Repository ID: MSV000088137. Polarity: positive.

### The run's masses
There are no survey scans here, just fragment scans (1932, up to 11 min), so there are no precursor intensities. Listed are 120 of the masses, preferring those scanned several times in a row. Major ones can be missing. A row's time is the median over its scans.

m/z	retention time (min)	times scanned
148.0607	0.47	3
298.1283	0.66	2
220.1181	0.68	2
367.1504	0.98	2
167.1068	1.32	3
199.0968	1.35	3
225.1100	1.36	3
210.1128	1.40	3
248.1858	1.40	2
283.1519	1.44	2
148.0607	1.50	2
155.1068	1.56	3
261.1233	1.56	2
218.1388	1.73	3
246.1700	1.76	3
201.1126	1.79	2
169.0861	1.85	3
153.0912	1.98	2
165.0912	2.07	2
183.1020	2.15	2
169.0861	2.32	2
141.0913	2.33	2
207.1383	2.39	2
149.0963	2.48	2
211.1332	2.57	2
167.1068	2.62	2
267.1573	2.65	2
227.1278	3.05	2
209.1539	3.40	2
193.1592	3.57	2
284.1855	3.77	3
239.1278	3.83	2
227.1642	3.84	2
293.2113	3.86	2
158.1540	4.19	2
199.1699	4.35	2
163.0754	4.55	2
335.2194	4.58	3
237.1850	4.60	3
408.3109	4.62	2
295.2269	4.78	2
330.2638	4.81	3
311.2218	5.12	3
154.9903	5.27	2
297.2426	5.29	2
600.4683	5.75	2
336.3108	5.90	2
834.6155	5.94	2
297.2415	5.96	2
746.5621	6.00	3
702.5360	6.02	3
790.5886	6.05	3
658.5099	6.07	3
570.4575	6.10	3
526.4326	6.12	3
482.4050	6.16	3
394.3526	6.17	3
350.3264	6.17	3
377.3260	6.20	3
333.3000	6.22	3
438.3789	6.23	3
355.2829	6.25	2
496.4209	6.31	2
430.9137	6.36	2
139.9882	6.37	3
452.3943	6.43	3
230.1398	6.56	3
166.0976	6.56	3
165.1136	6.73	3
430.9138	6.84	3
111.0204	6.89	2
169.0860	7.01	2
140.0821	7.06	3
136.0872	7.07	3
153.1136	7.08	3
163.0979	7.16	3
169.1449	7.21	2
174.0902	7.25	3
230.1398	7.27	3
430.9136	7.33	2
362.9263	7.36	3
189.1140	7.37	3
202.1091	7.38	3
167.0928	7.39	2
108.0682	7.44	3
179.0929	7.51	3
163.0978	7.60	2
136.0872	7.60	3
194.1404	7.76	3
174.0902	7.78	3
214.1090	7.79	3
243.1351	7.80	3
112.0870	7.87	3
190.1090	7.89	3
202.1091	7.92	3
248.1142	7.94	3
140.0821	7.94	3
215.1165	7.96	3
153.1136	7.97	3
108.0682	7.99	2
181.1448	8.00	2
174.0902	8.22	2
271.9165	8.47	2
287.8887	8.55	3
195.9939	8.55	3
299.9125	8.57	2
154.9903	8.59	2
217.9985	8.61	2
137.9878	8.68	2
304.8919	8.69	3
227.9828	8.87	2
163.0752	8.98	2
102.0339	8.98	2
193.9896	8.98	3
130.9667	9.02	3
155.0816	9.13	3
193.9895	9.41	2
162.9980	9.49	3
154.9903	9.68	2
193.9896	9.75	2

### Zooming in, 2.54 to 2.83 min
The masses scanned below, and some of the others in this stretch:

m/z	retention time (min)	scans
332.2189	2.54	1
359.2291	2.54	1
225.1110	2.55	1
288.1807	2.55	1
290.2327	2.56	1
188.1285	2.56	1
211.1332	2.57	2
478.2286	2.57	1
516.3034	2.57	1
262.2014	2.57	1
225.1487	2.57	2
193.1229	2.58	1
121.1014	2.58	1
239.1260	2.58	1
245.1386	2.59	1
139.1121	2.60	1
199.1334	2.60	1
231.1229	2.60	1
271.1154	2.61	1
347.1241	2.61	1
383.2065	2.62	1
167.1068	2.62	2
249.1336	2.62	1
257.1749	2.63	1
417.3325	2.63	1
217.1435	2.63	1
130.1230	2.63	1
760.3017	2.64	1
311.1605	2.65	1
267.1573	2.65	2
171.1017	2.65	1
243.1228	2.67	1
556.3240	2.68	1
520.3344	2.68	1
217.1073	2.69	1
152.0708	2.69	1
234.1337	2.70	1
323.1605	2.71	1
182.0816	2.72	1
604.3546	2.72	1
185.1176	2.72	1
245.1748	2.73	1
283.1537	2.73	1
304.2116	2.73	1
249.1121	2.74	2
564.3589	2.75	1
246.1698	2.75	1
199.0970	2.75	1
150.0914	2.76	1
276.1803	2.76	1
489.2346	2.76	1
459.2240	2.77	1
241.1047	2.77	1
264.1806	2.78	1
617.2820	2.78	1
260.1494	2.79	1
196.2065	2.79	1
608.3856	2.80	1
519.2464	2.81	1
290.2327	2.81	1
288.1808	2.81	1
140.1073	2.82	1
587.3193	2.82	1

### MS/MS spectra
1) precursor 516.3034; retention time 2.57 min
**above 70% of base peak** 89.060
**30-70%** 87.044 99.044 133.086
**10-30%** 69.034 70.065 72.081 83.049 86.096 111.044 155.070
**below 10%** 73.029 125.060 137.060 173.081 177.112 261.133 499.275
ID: Best ion formula, uncertain: C22H46NO12+.
Assigned peaks: 499.275: C22H43O12+; 261.133: C12H21O6+; 177.112: C8H17O4+; 173.081: C8H13O4+; 155.070: C8H11O3+; 137.060: C8H9O2+; 133.086: C6H13O3+; 125.060: C7H9O2+; 111.044: C6H7O2+; 99.044: C5H7O2+; 89.060: C4H9O2+; 87.044: C4H7O2+; 83.049: C5H7O+; 73.029: C3H5O2+; 69.034: C4H5O+
Ranked candidates for C22H42O12 [M+NH4]+: OCCOCCOCCOCCOC1COC2C(OCCOCCOCCOCCO)COC12, p=0.28; O=C(CCCCC(=O)OCCOCCOCCOCCO)OCCOCCOCCOCCO, p=0.06; OCCOCCOCCOCCOCCOC1COC2C(OCCOCCOCCO)COC12 (in silico), p=0.03; not listed, p=0.63

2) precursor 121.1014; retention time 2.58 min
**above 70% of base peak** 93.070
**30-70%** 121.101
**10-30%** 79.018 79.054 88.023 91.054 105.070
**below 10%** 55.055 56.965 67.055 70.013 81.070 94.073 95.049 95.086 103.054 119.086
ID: The ion is C9H13+.
Assigned peaks: 121.101: C9H13+ (precursor); 105.070: C8H9+; 93.070: C7H9+; 91.054: C7H7+; 79.054: C6H7+; 67.055: C5H7+

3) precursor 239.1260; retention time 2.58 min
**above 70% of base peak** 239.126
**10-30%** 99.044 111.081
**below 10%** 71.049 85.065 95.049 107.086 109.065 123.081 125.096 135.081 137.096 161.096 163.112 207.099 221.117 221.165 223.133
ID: Ion C11H20NaO4+, likely [M+Na]+ of C11H20O4; structure open.
Assigned peaks: 239.126: C11H20NaO4+ (precursor); 207.099: C10H16NaO3+; 163.112: C11H15O+; 161.096: C11H13O+; 137.096: C9H13O+; 135.081: C9H11O+; 125.096: C8H13O+; 123.081: C8H11O+; 111.081: C7H11O+; 109.065: C7H9O+; 107.086: C8H11+; 99.044: C5H7O2+; 95.049: C6H7O+; 85.065: C5H9O+; 71.049: C4H7O+
Ranked candidates for C11H20O4 [M+Na]+: Undecanedioic acid, O=C(O)CCCCCCCCCC(=O)O, p=0.08; 10-Methoxy-10-oxodecanoic acid, COC(=O)CCCCCCCCC(=O)O, p=0.05; not listed, p=0.87

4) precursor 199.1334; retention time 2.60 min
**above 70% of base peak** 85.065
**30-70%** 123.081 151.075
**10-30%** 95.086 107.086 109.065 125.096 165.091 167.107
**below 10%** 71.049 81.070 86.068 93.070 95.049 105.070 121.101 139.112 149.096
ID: Ion C11H19O3+, likely [M+H]+ of C11H18O3; structure open.
Assigned peaks: 167.107: C10H15O2+; 165.091: C10H13O2+; 151.075: C9H11O2+; 149.096: C10H13O+; 139.112: C9H15O+; 125.096: C8H13O+; 123.081: C8H11O+; 121.101: C9H13+; 109.065: C7H9O+; 107.086: C8H11+; 105.070: C8H9+; 95.086: C7H11+; 95.049: C6H7O+; 93.070: C7H9+; 85.065: C5H9O+; 81.070: C6H9+; 71.049: C4H7O+

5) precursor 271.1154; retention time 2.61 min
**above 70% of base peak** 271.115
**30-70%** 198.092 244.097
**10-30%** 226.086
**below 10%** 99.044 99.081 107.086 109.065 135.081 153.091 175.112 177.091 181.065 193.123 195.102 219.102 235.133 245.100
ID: The ion is C11H20NaO6+. This ion alone may not settle the call. Much of the strong signal is not assigned to this ion.

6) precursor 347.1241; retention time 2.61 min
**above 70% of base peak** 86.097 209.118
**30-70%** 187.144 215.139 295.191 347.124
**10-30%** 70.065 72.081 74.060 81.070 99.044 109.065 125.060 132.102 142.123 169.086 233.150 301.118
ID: Ion C17H19N2O6+, likely [M+H]+ of C17H18N2O6; structure open. A better scan would help confirm this.
Assigned peaks: 347.124: C17H19N2O6+ (precursor); 301.118: C16H17N2O4+; 169.086: C9H13O3+; 125.060: C7H9O2+; 109.065: C7H9O+; 99.044: C5H7O2+; 86.097: C5H12N+; 81.070: C6H9+; 74.060: C3H8NO+; 72.081: C4H10N+; 70.065: C4H8N+

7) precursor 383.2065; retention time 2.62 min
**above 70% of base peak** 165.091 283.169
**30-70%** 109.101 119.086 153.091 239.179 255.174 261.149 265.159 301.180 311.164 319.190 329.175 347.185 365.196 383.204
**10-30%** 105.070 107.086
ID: Formula only (level 4): ion C20H31O7+; adduct uncertain.
Assigned peaks: 383.204: C20H31O7+ (precursor); 365.196: C20H29O6+; 347.185: C20H27O5+; 329.175: C20H25O4+; 319.190: C19H27O4+; 311.164: C20H23O3+; 301.180: C19H25O3+; 283.169: C19H23O2+; 265.159: C19H21O+; 261.149: C16H21O3+; 255.174: C18H23O+; 239.179: C18H23+; 165.091: C10H13O2+; 153.091: C9H13O2+; 119.086: C9H11+; 109.101: C8H13+; 107.086: C8H11+; 105.070: C8H9+

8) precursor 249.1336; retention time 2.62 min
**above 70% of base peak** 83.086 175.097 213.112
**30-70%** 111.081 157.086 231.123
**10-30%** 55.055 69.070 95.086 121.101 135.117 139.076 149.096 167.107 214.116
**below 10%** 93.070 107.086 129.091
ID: A weak lead: MG 8:1;O2, C11H20O6, [M+H]+.
Assigned peaks: 231.123: C11H19O5+; 213.112: C11H17O4+; 175.097: C8H15O4+; 167.107: C10H15O2+; 157.086: C8H13O3+; 149.096: C10H13O+; 139.076: C8H11O2+; 135.117: C10H15+; 129.091: C7H13O2+; 121.101: C9H13+; 111.081: C7H11O+; 107.086: C8H11+; 95.086: C7H11+; 93.070: C7H9+; 83.086: C6H11+; 69.070: C5H9+; 55.055: C4H7+

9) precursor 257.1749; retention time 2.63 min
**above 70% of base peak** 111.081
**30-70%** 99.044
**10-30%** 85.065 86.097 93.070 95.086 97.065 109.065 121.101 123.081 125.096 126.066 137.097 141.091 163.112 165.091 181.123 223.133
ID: By mass alone: 141.091 C8H13O2+, 137.097 C9H13O+, 125.096 C8H13O+, 123.081 C8H11O+, 121.101 C9H13+, 111.081 C7H11O+, 109.065 C7H9O+, 99.044 C5H7O2+, 97.065 C6H9O+, 95.086 C7H11+, 93.070 C7H9+, 86.097 C5H12N+, 85.065 C5H9O+. Possible markers: 86.097 (leucine or isoleucine immonium). No confident formula. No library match.

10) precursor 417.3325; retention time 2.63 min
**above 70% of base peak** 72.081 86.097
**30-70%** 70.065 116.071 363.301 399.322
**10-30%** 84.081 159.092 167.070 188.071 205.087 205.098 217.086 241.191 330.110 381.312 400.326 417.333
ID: Best ion formula, uncertain: C22H45N2O5+.
Assigned peaks: 417.333: C22H45N2O5+ (precursor); 399.322: C22H43N2O4+; 381.312: C22H41N2O3+; 363.301: C22H39N2O2+; 241.191: C13H25N2O2+; 205.087: C12H13O3+; 167.070: C9H11O3+; 159.092: C10H11N2+; 116.071: C5H10NO2+; 86.097: C5H12N+; 84.081: C5H10N+; 72.081: C4H10N+; 70.065: C4H8N+

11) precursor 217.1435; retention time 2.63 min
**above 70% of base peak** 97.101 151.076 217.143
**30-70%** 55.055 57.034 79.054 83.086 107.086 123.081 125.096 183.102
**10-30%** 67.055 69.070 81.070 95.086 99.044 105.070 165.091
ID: Elutes with scan 3, and together they fit one molecule, C11H20O4, as [M+Na]+ there and [M+H]+ here. A weak lead: MG 8:1, C11H20O4, [M+H]+.
Assigned peaks: 217.143: C11H21O4+ (precursor); 183.102: C10H15O3+; 165.091: C10H13O2+; 151.076: C9H11O2+; 125.096: C8H13O+; 123.081: C8H11O+; 107.086: C8H11+; 105.070: C8H9+; 99.044: C5H7O2+; 97.101: C7H13+; 95.086: C7H11+; 83.086: C6H11+; 81.070: C6H9+; 79.054: C6H7+; 69.070: C5H9+; 67.055: C5H7+; 57.034: C3H5O+; 55.055: C4H7+

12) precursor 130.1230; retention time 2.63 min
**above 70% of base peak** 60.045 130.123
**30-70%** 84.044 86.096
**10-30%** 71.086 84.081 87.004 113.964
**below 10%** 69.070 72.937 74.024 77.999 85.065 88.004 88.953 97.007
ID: Best ion formula, uncertain: C7H16NO+.
Assigned peaks: 130.123: C7H16NO+ (precursor); 86.096: C5H12N+; 84.081: C5H10N+; 71.086: C5H11+; 60.045: C2H6NO+

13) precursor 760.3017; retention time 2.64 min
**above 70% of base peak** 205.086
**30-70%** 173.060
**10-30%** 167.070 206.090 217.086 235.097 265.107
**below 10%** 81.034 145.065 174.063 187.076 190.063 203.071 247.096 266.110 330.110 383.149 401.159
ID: C34H46O18, seen as [M+NH4]+. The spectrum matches Eleutheroside E, COc1cc(C2OCC3C(c4cc(OC)c(OC5OC(CO)C(O)C(O)C5O)c(OC)c4)OCC23)cc(OC)c1OC1OC(CO)C(O)C(O)C1O (MSI level 2). Isomers are not excluded.
Assigned peaks: 383.149: C22H23O6+; 265.107: C14H17O5+; 247.096: C14H15O4+; 235.097: C13H15O4+; 217.086: C13H13O3+; 205.086: C12H13O3+; 203.071: C12H11O3+; 187.076: C12H11O2+; 173.060: C11H9O2+; 167.070: C9H11O3+; 145.065: C10H9O+; 81.034: C5H5O+

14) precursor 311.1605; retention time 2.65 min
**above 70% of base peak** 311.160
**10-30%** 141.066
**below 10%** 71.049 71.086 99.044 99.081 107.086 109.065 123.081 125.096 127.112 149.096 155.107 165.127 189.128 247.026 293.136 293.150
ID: Best ion formula, uncertain: C15H23N2O5+. A better scan would help confirm this.
Assigned peaks: 311.160: C15H23N2O5+ (precursor); 293.150: C15H21N2O4+; 189.128: C13H17O+; 165.127: C11H17O+; 155.107: C9H15O2+; 149.096: C10H13O+; 141.066: C6H9N2O2+; 127.112: C8H15O+; 125.096: C8H13O+; 123.081: C8H11O+; 109.065: C7H9O+; 107.086: C8H11+; 99.081: C6H11O+; 99.044: C5H7O2+; 71.086: C5H11+; 71.049: C4H7O+

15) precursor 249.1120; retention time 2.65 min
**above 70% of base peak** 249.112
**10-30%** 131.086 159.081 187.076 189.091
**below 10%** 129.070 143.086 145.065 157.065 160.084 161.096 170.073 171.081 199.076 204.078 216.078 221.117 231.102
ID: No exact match. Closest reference: 1-[3-hydroxy-2-(2-hydroxypropan-2-yl)-2,3-dihydro-1-benzofuran-5-yl]ethanone, CC(=O)c1ccc2c(c1)C(O)C(C(C)(C)O)O2 ([M+H-H2O]+ 219.1016), shifted by +30.0106 (+CH2O). (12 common, 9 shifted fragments) That gives C14H17O4+. The link is tentative.
Assigned peaks: 249.112: C14H17O4+ (precursor); 231.102: C14H15O3+; 216.078: C13H12O3+•; 204.078: C12H12O3+•; 199.076: C13H11O2+; 189.091: C12H13O2+; 187.076: C12H11O2+; 171.081: C12H11O+; 161.096: C11H13O+; 159.081: C11H11O+; 157.065: C11H9O+; 145.065: C10H9O+; 131.086: C10H11+; 129.070: C10H9+

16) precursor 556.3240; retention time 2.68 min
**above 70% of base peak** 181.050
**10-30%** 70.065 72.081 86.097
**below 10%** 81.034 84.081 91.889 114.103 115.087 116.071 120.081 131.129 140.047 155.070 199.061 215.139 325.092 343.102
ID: Ion C28H42N7O5+, likely [M+H]+ of C28H41N7O5; structure open. A better scan would help confirm this.
Assigned peaks: 215.139: C10H19N2O3+; 199.061: C9H11O5+; 181.050: C9H9O4+; 131.129: C5H15N4+; 114.103: C5H12N3+; 86.097: C5H12N+; 72.081: C4H10N+; 70.065: C4H8N+

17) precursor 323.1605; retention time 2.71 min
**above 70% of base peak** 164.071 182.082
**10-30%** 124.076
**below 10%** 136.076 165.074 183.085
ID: Best ion formula, uncertain: C16H23N2O5+.
Assigned peaks: 182.082: C9H12NO3+; 164.071: C9H10NO2+; 136.076: C8H10NO+; 124.076: C7H10NO+

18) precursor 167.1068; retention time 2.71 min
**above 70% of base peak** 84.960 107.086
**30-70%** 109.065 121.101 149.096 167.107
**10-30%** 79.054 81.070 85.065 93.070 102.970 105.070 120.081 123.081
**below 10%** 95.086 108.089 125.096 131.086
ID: Mass differences fit H2O to 149.096, CH2O2 to 121.101, C2H4O2 to 107.086. By mass alone: 149.096 C10H13O+, 125.096 C8H13O+, 123.081 C8H11O+, 121.101 C9H13+, 120.081 C8H10N+, 109.065 C7H9O+, 107.086 C8H11+, 105.070 C8H9+, 95.086 C7H11+, 93.070 C7H9+, 85.065 C5H9O+, 81.070 C6H9+, 79.054 C6H7+. Possible markers: 120.081 (phenylalanine immonium). No confident formula. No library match.

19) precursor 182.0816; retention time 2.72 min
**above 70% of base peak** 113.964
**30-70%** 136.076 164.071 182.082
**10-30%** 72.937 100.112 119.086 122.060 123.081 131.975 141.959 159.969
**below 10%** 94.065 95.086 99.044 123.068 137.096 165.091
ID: Ion C9H12NO3+, likely [M+H]+ of C9H11NO3; structure open.

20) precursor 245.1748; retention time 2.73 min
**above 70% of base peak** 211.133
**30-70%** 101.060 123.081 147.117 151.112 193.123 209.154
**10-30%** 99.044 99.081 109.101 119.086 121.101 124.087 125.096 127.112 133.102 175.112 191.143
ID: Ion C13H25O4+, likely [M+H]+ of C13H24O4; structure open.
Assigned peaks: 211.133: C12H19O3+; 209.154: C13H21O2+; 193.123: C12H17O2+; 191.143: C13H19O+; 175.112: C12H15O+; 151.112: C10H15O+; 147.117: C11H15+; 133.102: C10H13+; 127.112: C8H15O+; 125.096: C8H13O+; 123.081: C8H11O+; 121.101: C9H13+; 119.086: C9H11+; 109.101: C8H13+; 101.060: C5H9O2+; 99.081: C6H11O+; 99.044: C5H7O2+

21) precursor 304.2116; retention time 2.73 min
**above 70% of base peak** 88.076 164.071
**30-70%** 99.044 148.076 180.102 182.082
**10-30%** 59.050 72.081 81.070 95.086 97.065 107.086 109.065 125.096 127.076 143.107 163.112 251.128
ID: Best ion formula, uncertain: C15H30NO5+. A better scan would help confirm this.
Assigned peaks: 164.071: C9H10NO2+; 163.112: C11H15O+; 143.107: C8H15O2+; 127.076: C7H11O2+; 125.096: C8H13O+; 109.065: C7H9O+; 107.086: C8H11+; 99.044: C5H7O2+; 97.065: C6H9O+; 95.086: C7H11+; 81.070: C6H9+; 59.050: C3H7O+

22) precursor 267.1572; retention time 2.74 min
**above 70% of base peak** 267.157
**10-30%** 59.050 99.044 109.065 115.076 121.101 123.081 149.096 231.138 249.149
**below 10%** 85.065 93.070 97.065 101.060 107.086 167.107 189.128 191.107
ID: Appears at about the same time as scan 20, and together they fit one molecule, C13H24O4, as [M+H]+ there and [M+Na]+ here. That would make the ion C13H24NaO4+.
Assigned peaks: 267.157: C13H24NaO4+ (precursor); 189.128: C13H17O+; 167.107: C10H15O2+; 149.096: C10H13O+; 123.081: C8H11O+; 121.101: C9H13+; 115.076: C6H11O2+; 109.065: C7H9O+; 107.086: C8H11+; 101.060: C5H9O2+; 99.044: C5H7O2+; 97.065: C6H9O+; 93.070: C7H9+; 85.065: C5H9O+; 59.050: C3H7O+

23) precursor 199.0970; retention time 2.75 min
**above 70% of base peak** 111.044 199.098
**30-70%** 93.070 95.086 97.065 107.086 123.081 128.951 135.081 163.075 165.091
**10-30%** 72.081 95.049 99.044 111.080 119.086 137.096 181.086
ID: The ion is C10H15O4+.
Assigned peaks: 199.098: C10H15O4+ (precursor); 181.086: C10H13O3+; 163.075: C10H11O2+; 137.096: C9H13O+; 135.081: C9H11O+; 123.081: C8H11O+; 119.086: C9H11+; 111.080: C7H11O+; 111.044: C6H7O2+; 107.086: C8H11+; 99.044: C5H7O2+; 97.065: C6H9O+; 95.086: C7H11+; 95.049: C6H7O+; 93.070: C7H9+

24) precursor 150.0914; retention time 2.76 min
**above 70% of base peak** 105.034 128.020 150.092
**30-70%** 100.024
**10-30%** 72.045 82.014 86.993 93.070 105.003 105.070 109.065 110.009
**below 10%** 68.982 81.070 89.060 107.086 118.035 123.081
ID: The ion is C9H12NO+.

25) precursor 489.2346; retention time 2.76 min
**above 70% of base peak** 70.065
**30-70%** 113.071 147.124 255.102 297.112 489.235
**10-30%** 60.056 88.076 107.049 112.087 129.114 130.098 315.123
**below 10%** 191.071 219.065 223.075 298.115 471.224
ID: Ion C24H33N4O7+, likely [M+H]+ of C24H32N4O7; structure open.
Assigned peaks: 489.235: C24H33N4O7+ (precursor); 471.224: C24H31N4O6+; 315.123: C18H19O5+; 297.112: C18H17O4+; 255.102: C16H15O3+; 223.075: C15H11O2+; 219.065: C12H11O4+; 191.071: C11H11O3+; 147.124: C5H15N4O+; 130.098: C5H12N3O+; 129.114: C5H13N4+; 113.071: C5H9N2O+; 112.087: C5H10N3+; 107.049: C7H7O+; 88.076: C4H10NO+; 70.065: C4H8N+

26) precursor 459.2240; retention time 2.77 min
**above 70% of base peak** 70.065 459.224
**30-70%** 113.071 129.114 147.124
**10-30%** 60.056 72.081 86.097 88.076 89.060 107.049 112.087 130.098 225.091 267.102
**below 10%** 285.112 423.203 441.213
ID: Ion C23H31N4O6+, likely [M+H]+ of C23H30N4O6; structure open. A better scan would help confirm this.
Assigned peaks: 459.224: C23H31N4O6+ (precursor); 441.213: C23H29N4O5+; 423.203: C23H27N4O4+; 285.112: C17H17O4+; 267.102: C17H15O3+; 225.091: C15H13O2+; 147.124: C5H15N4O+; 130.098: C5H12N3O+; 129.114: C5H13N4+; 113.071: C5H9N2O+; 112.087: C5H10N3+; 107.049: C7H7O+; 88.076: C4H10NO+; 86.097: C5H12N+; 72.081: C4H10N+; 70.065: C4H8N+

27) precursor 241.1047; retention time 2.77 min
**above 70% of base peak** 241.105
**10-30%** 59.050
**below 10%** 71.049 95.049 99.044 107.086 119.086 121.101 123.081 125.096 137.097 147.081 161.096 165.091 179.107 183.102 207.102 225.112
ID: Best ion formula, uncertain: C10H18NaO5+.
Assigned peaks: 241.105: C10H18NaO5+ (precursor); 183.102: C10H15O3+; 165.091: C10H13O2+; 147.081: C10H11O+; 137.097: C9H13O+; 125.096: C8H13O+; 123.081: C8H11O+; 121.101: C9H13+; 119.086: C9H11+; 107.086: C8H11+; 99.044: C5H7O2+; 95.049: C6H7O+; 71.049: C4H7O+; 59.050: C3H7O+

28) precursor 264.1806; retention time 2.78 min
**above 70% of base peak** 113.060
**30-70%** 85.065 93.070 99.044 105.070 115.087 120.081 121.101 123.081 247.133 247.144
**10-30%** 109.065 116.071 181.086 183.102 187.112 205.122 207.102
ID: Best ion formula, uncertain: C12H26NO5+. A better scan would help confirm this.
Assigned peaks: 183.102: C10H15O3+; 123.081: C8H11O+; 121.101: C9H13+; 113.060: C6H9O2+; 109.065: C7H9O+; 105.070: C8H9+; 99.044: C5H7O2+; 93.070: C7H9+; 85.065: C5H9O+

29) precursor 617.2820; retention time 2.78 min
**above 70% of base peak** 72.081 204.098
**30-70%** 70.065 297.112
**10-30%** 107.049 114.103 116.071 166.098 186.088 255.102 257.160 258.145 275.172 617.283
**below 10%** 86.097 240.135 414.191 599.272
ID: By mass alone: 166.098 C8H12N3O+, 116.071 C5H10NO2+, 114.103 C5H12N3+, 107.049 C7H7O+, 86.097 C5H12N+, 72.081 C4H10N+, 70.065 C4H8N+. Possible markers: 70.065 (proline immonium). Candidate ion formulas, none certain: C30H41N4O10+, score 0.49. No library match.

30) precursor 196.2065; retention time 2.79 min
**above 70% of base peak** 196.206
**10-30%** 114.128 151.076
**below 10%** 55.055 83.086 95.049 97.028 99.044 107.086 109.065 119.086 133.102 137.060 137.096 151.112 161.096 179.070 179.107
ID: Likely N,N-Dicyclohexylmethylamine, CN(C1CCCCC1)C1CCCCC1 (C13H25N, [M+H]+).

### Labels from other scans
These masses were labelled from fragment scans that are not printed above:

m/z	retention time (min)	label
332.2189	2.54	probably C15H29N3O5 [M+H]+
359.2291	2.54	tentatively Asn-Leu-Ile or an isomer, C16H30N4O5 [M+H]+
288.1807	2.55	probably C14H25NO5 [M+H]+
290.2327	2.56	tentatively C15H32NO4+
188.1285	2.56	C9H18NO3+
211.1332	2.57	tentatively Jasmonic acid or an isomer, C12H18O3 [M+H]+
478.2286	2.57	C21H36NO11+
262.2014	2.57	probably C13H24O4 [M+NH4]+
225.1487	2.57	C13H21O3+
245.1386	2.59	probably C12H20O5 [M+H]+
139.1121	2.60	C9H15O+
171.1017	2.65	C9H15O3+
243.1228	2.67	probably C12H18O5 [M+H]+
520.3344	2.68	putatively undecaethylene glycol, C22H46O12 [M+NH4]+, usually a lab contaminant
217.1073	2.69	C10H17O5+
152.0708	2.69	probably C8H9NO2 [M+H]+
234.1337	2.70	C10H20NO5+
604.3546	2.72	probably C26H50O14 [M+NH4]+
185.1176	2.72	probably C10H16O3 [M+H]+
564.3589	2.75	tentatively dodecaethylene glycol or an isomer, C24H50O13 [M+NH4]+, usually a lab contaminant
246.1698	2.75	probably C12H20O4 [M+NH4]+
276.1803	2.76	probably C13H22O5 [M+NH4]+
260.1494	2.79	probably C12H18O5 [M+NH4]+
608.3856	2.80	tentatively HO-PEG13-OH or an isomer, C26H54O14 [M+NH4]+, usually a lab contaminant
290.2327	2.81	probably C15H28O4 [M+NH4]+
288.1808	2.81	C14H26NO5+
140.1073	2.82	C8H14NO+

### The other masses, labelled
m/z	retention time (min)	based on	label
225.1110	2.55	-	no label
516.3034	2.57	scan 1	tentatively C22H46NO12+
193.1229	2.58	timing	probably [M+H-H2O]+ of the molecule that gives 211.1332 (tentatively Jasmonic acid or an isomer)
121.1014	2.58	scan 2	C9H13+
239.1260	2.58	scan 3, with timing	probably [M+Na]+ of the molecule that gives 217.1435 (tentatively MG 8:1)
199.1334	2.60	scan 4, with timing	probably [M+H-H2O]+ of the molecule that gives 217.1435 (tentatively MG 8:1)
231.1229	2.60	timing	probably [M+H-H2O]+ of the molecule that gives 249.1336 (tentatively MG 8:1;O2)
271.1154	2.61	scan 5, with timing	probably [M+Na]+ of the molecule that gives 249.1336 (tentatively MG 8:1;O2)
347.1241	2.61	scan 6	probably C17H18N2O6 [M+H]+
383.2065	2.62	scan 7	C20H31O7+
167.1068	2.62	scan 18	no label
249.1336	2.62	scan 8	tentatively MG 8:1;O2, C11H20O6 [M+H]+
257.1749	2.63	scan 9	no label
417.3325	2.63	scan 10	tentatively C22H45N2O5+
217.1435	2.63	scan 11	tentatively MG 8:1, C11H20O4 [M+H]+
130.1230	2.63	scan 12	tentatively C7H16NO+
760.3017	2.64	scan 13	putatively Eleutheroside E or an isomer, C34H46O18 [M+NH4]+
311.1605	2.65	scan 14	tentatively C15H23N2O5+
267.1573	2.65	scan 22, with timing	probably [M+Na]+ of the molecule that gives 245.1748 (C13H24O4)
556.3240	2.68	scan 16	probably C28H41N7O5 [M+H]+
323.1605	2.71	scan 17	tentatively C16H23N2O5+
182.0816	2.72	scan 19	probably C9H11NO3 [M+H]+
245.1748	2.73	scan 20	probably C13H24O4 [M+H]+
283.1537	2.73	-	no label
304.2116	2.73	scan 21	tentatively C15H30NO5+
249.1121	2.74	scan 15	C14H17O4+
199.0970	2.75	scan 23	C10H15O4+
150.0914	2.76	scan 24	probably C9H12NO+
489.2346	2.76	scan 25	probably C24H32N4O7 [M+H]+
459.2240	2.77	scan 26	probably C23H30N4O6 [M+H]+
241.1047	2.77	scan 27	tentatively C10H18NaO5+
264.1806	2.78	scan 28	tentatively C12H26NO5+
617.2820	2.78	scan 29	no label
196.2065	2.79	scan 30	likely N,N-Dicyclohexylmethylamine, C13H25N [M+H]+, usually a lab contaminant
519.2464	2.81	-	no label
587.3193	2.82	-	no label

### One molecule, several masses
- At 2.57 min, 2 masses probably come from one molecule, tentatively Jasmonic acid or an isomer (C12H18O3): 211.1332 [M+H]+ and 193.1229 [M+H-H2O]+.
- At 2.62 min, 3 masses probably come from one molecule, tentatively MG 8:1;O2 (C11H20O6): 249.1336 [M+H]+, 271.1154 [M+Na]+ and 231.1229 [M+H-H2O]+.
- At 2.63 min, 3 masses probably come from one molecule, tentatively MG 8:1 (C11H20O4): 217.1435 [M+H]+, 239.1260 [M+Na]+ and 199.1334 [M+H-H2O]+.
- At 2.73 min, 2 masses probably come from one molecule, C13H24O4: 245.1748 [M+H]+ and 267.1573 [M+Na]+.